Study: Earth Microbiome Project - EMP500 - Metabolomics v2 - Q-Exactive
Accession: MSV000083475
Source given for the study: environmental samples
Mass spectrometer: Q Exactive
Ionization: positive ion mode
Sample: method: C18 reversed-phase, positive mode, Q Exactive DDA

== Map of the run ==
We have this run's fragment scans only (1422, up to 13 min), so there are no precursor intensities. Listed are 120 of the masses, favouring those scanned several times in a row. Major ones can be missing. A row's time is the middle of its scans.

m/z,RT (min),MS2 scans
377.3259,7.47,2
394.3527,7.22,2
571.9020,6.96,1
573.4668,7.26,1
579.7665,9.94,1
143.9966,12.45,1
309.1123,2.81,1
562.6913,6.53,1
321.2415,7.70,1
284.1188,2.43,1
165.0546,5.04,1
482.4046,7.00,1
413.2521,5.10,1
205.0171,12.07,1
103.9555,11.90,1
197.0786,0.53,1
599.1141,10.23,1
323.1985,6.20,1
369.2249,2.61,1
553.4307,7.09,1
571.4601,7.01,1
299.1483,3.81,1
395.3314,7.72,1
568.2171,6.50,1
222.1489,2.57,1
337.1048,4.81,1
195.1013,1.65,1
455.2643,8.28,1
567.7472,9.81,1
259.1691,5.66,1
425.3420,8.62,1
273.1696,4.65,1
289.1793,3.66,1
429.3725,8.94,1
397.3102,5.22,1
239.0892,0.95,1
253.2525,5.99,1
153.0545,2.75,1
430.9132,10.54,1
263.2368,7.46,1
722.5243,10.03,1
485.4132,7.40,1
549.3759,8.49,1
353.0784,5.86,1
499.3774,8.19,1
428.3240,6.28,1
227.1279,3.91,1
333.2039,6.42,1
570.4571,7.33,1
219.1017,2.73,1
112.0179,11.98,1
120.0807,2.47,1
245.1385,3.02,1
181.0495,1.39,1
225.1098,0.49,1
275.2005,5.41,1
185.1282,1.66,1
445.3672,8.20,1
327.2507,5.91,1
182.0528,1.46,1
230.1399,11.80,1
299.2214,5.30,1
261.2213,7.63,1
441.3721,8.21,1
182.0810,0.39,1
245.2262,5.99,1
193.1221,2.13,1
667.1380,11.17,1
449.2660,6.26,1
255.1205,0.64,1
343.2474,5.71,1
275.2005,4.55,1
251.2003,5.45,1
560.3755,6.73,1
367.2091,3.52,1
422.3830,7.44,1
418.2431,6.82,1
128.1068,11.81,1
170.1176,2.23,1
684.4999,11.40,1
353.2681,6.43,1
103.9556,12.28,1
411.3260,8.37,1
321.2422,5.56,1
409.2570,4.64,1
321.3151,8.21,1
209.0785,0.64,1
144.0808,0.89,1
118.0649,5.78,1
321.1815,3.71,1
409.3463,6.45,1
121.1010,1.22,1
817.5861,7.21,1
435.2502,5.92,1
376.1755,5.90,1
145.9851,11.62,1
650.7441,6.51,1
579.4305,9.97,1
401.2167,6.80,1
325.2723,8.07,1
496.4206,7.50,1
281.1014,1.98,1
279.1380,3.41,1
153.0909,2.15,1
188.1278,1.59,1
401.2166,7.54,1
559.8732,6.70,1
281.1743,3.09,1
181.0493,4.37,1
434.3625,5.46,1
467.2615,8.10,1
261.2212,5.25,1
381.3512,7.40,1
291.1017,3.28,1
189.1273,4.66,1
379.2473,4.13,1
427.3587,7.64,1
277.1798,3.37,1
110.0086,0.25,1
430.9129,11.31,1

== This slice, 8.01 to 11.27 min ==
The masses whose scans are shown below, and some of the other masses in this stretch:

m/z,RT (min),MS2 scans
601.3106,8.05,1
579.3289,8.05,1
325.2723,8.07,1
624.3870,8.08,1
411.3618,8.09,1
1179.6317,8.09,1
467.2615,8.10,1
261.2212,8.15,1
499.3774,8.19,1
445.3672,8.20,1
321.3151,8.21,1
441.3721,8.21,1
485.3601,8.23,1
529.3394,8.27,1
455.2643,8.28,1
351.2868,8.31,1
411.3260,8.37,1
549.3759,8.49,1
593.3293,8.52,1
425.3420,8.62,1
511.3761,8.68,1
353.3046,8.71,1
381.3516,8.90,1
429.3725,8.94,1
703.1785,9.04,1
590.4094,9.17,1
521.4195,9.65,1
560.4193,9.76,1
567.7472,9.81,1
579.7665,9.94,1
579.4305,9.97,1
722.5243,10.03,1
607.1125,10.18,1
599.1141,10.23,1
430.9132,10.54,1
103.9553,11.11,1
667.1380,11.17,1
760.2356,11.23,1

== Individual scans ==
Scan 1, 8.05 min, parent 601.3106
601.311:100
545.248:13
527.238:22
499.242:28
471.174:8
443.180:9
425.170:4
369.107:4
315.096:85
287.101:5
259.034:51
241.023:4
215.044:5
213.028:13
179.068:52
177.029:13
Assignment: Likely formula C28H51O10P ([M+Na]+, ion C28H51NaO10P+). Confidence 0.82.
Peak assignments: m/z 177.029 C4H11NaO4P+; m/z 179.068 C8H12NaO3+; m/z 213.028 C7H11NaO4P+; m/z 215.044 C7H13NaO4P+; m/z 241.023 C8H11NaO5P+; m/z 259.034 C8H13NaO6P+; m/z 287.101 C11H21NaO5P+; m/z 315.096 C12H21NaO6P+; m/z 369.107 C15H23NaO7P+; m/z 425.170 C19H31NaO7P+; m/z 443.180 C19H33NaO8P+; m/z 471.174 C20H33NaO9P+; m/z 499.242 C23H41NaO8P+; m/z 527.238 C24H41NaO9P+; m/z 545.248 C24H43NaO10P+; m/z 601.311 C28H51NaO10P+ (precursor)

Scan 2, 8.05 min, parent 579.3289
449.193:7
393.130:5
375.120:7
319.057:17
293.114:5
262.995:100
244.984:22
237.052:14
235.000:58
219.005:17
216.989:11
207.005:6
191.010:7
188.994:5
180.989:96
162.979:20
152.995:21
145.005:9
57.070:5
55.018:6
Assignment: Appears at about the same time as scan 1, and the two masses fit one molecule, C28H51O10P, as [M+Na]+ there and [M+H]+ here. So this ion is probably C28H52O10P+.
Structure candidates for C28H51O10P [M+H]+, most likely first: CCCCOC(=O)CC(C(=O)OCCCC)P(=O)(OCCCC)C(CC(=O)OCCCC)C(=O)OCCCC (in silico), p=0.18; not listed, p=0.82
Peak assignments: m/z 55.018 C3H3O+; m/z 57.070 C4H9+; m/z 145.005 C5H6O3P+; m/z 152.995 C3H6O5P+; m/z 162.979 C4H4O5P+; m/z 180.989 C4H6O6P+; m/z 188.994 C6H6O5P+; m/z 191.010 C6H8O5P+; m/z 207.005 C6H8O6P+; m/z 216.989 C7H6O6P+; m/z 219.005 C7H8O6P+; m/z 235.000 C7H8O7P+; m/z 237.052 C8H14O6P+; m/z 244.984 C8H6O7P+; m/z 262.995 C8H8O8P+; m/z 293.114 C12H22O6P+; m/z 393.130 C16H26O9P+; m/z 449.193 C20H34O9P+

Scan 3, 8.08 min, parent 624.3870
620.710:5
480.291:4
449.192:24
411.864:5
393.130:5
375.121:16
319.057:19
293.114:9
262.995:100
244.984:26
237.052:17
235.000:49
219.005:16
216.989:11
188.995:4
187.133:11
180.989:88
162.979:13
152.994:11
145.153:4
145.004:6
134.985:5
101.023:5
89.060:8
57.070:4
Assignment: Ion formula probably C30H59NO10P+. Confidence 0.67.
Peak assignments: m/z 57.070 C4H9+; m/z 89.060 C4H9O2+; m/z 101.023 C4H5O3+; m/z 134.985 C3H4O4P+; m/z 152.994 C3H6O5P+; m/z 162.979 C4H4O5P+; m/z 180.989 C4H6O6P+; m/z 187.133 C10H19O3+; m/z 188.995 C6H6O5P+; m/z 216.989 C7H6O6P+; m/z 219.005 C7H8O6P+; m/z 235.000 C7H8O7P+; m/z 237.052 C8H14O6P+; m/z 244.984 C8H6O7P+; m/z 262.995 C8H8O8P+; m/z 293.114 C12H22O6P+; m/z 319.057 C12H16O8P+

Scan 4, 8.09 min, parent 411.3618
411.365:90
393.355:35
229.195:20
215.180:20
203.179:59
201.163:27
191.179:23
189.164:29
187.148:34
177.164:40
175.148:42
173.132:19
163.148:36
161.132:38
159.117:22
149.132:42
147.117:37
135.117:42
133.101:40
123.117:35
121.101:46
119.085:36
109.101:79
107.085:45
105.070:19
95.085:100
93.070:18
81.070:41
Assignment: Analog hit: Ursolic acid | CC1CCC2(C(=O)O)CCC3(C)C(=CCC4C5(C)CCC(O)C(C)(C)C5CCC43C)C2C1C | [M+H-H2O]+ | delta -27.9949 | -CO. Ion formula C29H47O+. The link is tentative.
Peak assignments: m/z 81.070 C6H9+; m/z 93.070 C7H9+; m/z 95.085 C7H11+; m/z 105.070 C8H9+; m/z 107.085 C8H11+; m/z 109.101 C8H13+; m/z 119.085 C9H11+; m/z 123.117 C9H15+; m/z 133.101 C10H13+; m/z 135.117 C10H15+; m/z 147.117 C11H15+; m/z 149.132 C11H17+; m/z 159.117 C12H15+; m/z 161.132 C12H17+; m/z 163.148 C12H19+; m/z 173.132 C13H17+; m/z 175.148 C13H19+; m/z 177.164 C13H21+; m/z 187.148 C14H19+; m/z 189.164 C14H21+; m/z 191.179 C14H23+; m/z 201.163 C15H21+; m/z 203.179 C15H23+; m/z 215.180 C16H23+; m/z 411.365 C29H47O+ (precursor)

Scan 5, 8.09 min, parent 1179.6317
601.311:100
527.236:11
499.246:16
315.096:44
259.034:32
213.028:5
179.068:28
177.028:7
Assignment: Comes out with scan 1, and together they fit one molecule, C28H51O10P, as [M+Na]+ there and [2M+Na]+ here. That would make the ion C56H102NaO20P2+.
Peak assignments: m/z 177.028 C4H11NaO4P+; m/z 179.068 C8H12NaO3+; m/z 213.028 C7H11NaO4P+; m/z 259.034 C8H13NaO6P+; m/z 315.096 C12H21NaO6P+

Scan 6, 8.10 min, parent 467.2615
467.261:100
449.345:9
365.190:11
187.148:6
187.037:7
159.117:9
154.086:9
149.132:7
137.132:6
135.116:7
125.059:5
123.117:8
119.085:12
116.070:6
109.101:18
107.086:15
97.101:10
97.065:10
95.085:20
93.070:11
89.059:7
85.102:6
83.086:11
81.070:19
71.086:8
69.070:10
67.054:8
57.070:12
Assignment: Ion formula probably C23H40NaO8+. A better scan would help confirm this. Confidence 0.78.
Peak assignments: m/z 57.070 C4H9+; m/z 67.054 C5H7+; m/z 69.070 C5H9+; m/z 71.086 C5H11+; m/z 81.070 C6H9+; m/z 83.086 C6H11+; m/z 85.102 C6H13+; m/z 89.059 C4H9O2+; m/z 93.070 C7H9+; m/z 95.085 C7H11+; m/z 97.065 C6H9O+; m/z 97.101 C7H13+; m/z 107.086 C8H11+; m/z 109.101 C8H13+; m/z 119.085 C9H11+; m/z 123.117 C9H15+; m/z 125.059 C7H9O2+; m/z 135.116 C10H15+; m/z 137.132 C10H17+; m/z 149.132 C11H17+; m/z 159.117 C12H15+; m/z 187.148 C14H19+; m/z 467.261 C23H40NaO8+ (precursor)

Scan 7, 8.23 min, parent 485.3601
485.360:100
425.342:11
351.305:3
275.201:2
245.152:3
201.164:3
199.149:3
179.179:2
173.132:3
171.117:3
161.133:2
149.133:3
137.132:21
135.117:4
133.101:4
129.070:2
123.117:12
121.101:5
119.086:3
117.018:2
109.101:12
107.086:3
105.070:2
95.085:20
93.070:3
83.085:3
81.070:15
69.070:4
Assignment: Composition C31H49O4+; not identified further. Confidence 1.00.
Peak assignments: m/z 69.070 C5H9+; m/z 81.070 C6H9+; m/z 83.085 C6H11+; m/z 93.070 C7H9+; m/z 95.085 C7H11+; m/z 105.070 C8H9+; m/z 107.086 C8H11+; m/z 109.101 C8H13+; m/z 117.018 C4H5O4+; m/z 119.086 C9H11+; m/z 123.117 C9H15+; m/z 129.070 C10H9+; m/z 133.101 C10H13+; m/z 135.117 C10H15+; m/z 137.132 C10H17+; m/z 149.133 C11H17+; m/z 161.133 C12H17+; m/z 171.117 C13H15+; m/z 173.132 C13H17+; m/z 179.179 C13H23+; m/z 199.149 C15H19+; m/z 201.164 C15H21+; m/z 275.201 C18H27O2+; m/z 351.305 C26H39+; m/z 425.342 C29H45O2+; m/z 485.360 C31H49O4+ (precursor)

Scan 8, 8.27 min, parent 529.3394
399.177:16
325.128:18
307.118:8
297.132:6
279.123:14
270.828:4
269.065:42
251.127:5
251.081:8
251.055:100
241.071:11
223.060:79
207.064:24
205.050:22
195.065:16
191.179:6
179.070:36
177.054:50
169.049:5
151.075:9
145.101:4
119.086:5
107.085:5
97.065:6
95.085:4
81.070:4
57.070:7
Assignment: Fragments with one fitting formula: 119.086 C9H11+, 97.065 C6H9O+, 57.070 C4H9+.

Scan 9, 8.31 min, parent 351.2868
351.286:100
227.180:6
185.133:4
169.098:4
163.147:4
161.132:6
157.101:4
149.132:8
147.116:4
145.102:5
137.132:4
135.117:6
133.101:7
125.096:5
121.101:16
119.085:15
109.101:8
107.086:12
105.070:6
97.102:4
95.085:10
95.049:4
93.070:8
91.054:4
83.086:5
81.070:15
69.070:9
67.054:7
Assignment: Fragments with one fitting formula: 149.132 C11H17+, 135.117 C10H15+, 133.101 C10H13+, 125.096 C8H13O+, 119.085 C9H11+, 109.101 C8H13+, 107.086 C8H11+, 105.070 C8H9+, 97.102 C7H13+, 95.085 C7H11+, 95.049 C6H7O+, 93.070 C7H9+, 91.054 C7H7+, 83.086 C6H11+, 81.070 C6H9+, 69.070 C5H9+, 67.054 C5H7+. Ranked ion formulas (unconfirmed): C20H40NaO3+, score 0.09.

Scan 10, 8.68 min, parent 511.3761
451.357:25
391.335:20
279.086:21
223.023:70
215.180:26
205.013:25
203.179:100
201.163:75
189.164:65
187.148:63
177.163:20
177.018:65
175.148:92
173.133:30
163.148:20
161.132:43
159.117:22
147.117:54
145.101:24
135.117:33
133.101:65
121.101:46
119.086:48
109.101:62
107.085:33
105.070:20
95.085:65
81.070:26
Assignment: Composition C33H51O4+; not identified further. Confidence 1.00. Likely class: Prenol lipids.
Peak assignments: m/z 81.070 C6H9+; m/z 95.085 C7H11+; m/z 105.070 C8H9+; m/z 107.085 C8H11+; m/z 109.101 C8H13+; m/z 119.086 C9H11+; m/z 133.101 C10H13+; m/z 135.117 C10H15+; m/z 145.101 C11H13+; m/z 147.117 C11H15+; m/z 159.117 C12H15+; m/z 161.132 C12H17+; m/z 163.148 C12H19+; m/z 173.133 C13H17+; m/z 175.148 C13H19+; m/z 177.018 C9H5O4+; m/z 177.163 C13H21+; m/z 187.148 C14H19+; m/z 189.164 C14H21+; m/z 201.163 C15H21+; m/z 203.179 C15H23+; m/z 215.180 C16H23+; m/z 391.335 C29H43+; m/z 451.357 C31H47O2+

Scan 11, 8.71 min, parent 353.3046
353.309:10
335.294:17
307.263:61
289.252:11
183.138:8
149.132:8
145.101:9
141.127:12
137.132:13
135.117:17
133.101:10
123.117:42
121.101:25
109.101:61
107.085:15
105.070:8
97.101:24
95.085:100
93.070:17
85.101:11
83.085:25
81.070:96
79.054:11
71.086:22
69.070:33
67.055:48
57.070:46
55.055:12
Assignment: Level 3: related to FA 18:1, with +C4H6O (+70.0419 Da). That gives C22H40O3 ([M+H]+). Treat the relationship as a lead only.
Peak assignments: m/z 55.055 C4H7+; m/z 57.070 C4H9+; m/z 67.055 C5H7+; m/z 69.070 C5H9+; m/z 71.086 C5H11+; m/z 79.054 C6H7+; m/z 81.070 C6H9+; m/z 83.085 C6H11+; m/z 85.101 C6H13+; m/z 93.070 C7H9+; m/z 95.085 C7H11+; m/z 97.101 C7H13+; m/z 107.085 C8H11+; m/z 109.101 C8H13+; m/z 123.117 C9H15+; m/z 133.101 C10H13+; m/z 135.117 C10H15+; m/z 137.132 C10H17+; m/z 141.127 C9H17O+; m/z 149.132 C11H17+; m/z 183.138 C11H19O2+; m/z 289.252 C20H33O+; m/z 335.294 C22H39O2+; m/z 353.309 C22H41O3+ (precursor)

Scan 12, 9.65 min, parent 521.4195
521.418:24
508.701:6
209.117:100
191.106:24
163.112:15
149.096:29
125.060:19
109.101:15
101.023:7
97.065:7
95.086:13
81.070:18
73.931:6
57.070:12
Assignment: Ion formula probably C32H57O5+. Confidence 0.53.
Peak assignments: m/z 57.070 C4H9+; m/z 81.070 C6H9+; m/z 95.086 C7H11+; m/z 97.065 C6H9O+; m/z 101.023 C4H5O3+; m/z 109.101 C8H13+; m/z 125.060 C7H9O2+; m/z 149.096 C10H13O+; m/z 163.112 C11H15O+; m/z 191.106 C12H15O2+; m/z 209.117 C12H17O3+; m/z 521.418 C32H57O5+ (precursor)

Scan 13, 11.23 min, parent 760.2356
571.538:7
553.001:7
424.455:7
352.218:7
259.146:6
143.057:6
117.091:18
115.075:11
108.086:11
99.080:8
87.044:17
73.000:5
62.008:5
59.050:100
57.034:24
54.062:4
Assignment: Fragments with one fitting formula: 117.091 C6H13O2+, 115.075 C6H11O2+, 99.080 C6H11O+, 87.044 C4H7O2+, 59.050 C3H7O+, 57.034 C3H5O+.

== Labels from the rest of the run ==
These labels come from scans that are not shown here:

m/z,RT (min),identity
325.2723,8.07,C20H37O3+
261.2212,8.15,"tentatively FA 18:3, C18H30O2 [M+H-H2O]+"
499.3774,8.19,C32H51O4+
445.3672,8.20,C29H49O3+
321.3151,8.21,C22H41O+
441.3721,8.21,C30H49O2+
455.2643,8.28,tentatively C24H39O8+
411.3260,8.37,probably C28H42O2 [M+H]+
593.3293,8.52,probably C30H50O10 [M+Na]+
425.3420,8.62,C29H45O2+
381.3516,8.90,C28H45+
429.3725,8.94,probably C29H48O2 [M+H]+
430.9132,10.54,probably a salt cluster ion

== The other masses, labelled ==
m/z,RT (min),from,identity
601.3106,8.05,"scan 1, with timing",probably [M+Na]+ of the molecule that gives 579.3289 (C28H51O10P)
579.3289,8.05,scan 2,probably C28H51O10P [M+H]+
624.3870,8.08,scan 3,tentatively C30H59NO10P+
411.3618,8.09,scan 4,C29H47O+
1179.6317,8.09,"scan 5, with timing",probably [2M+Na]+ of the molecule that gives 579.3289 (C28H51O10P)
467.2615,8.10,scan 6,tentatively C23H40NaO8+
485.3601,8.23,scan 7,C31H49O4+
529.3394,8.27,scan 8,unassigned
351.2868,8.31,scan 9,unassigned
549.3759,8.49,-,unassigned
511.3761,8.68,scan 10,C33H51O4+
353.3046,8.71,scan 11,probably C22H40O3 [M+H]+
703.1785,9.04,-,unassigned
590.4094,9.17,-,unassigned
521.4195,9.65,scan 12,tentatively C32H57O5+
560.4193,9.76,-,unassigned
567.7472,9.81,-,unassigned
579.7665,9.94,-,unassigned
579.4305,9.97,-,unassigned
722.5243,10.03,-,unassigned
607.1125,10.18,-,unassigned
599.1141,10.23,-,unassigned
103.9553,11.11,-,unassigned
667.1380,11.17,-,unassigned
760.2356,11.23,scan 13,unassigned

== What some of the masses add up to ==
- At 8.05 min, 3 masses probably come from one molecule, C28H51O10P: 579.3289 [M+H]+, 601.3106 [M+Na]+ and 1179.6317 [2M+Na]+.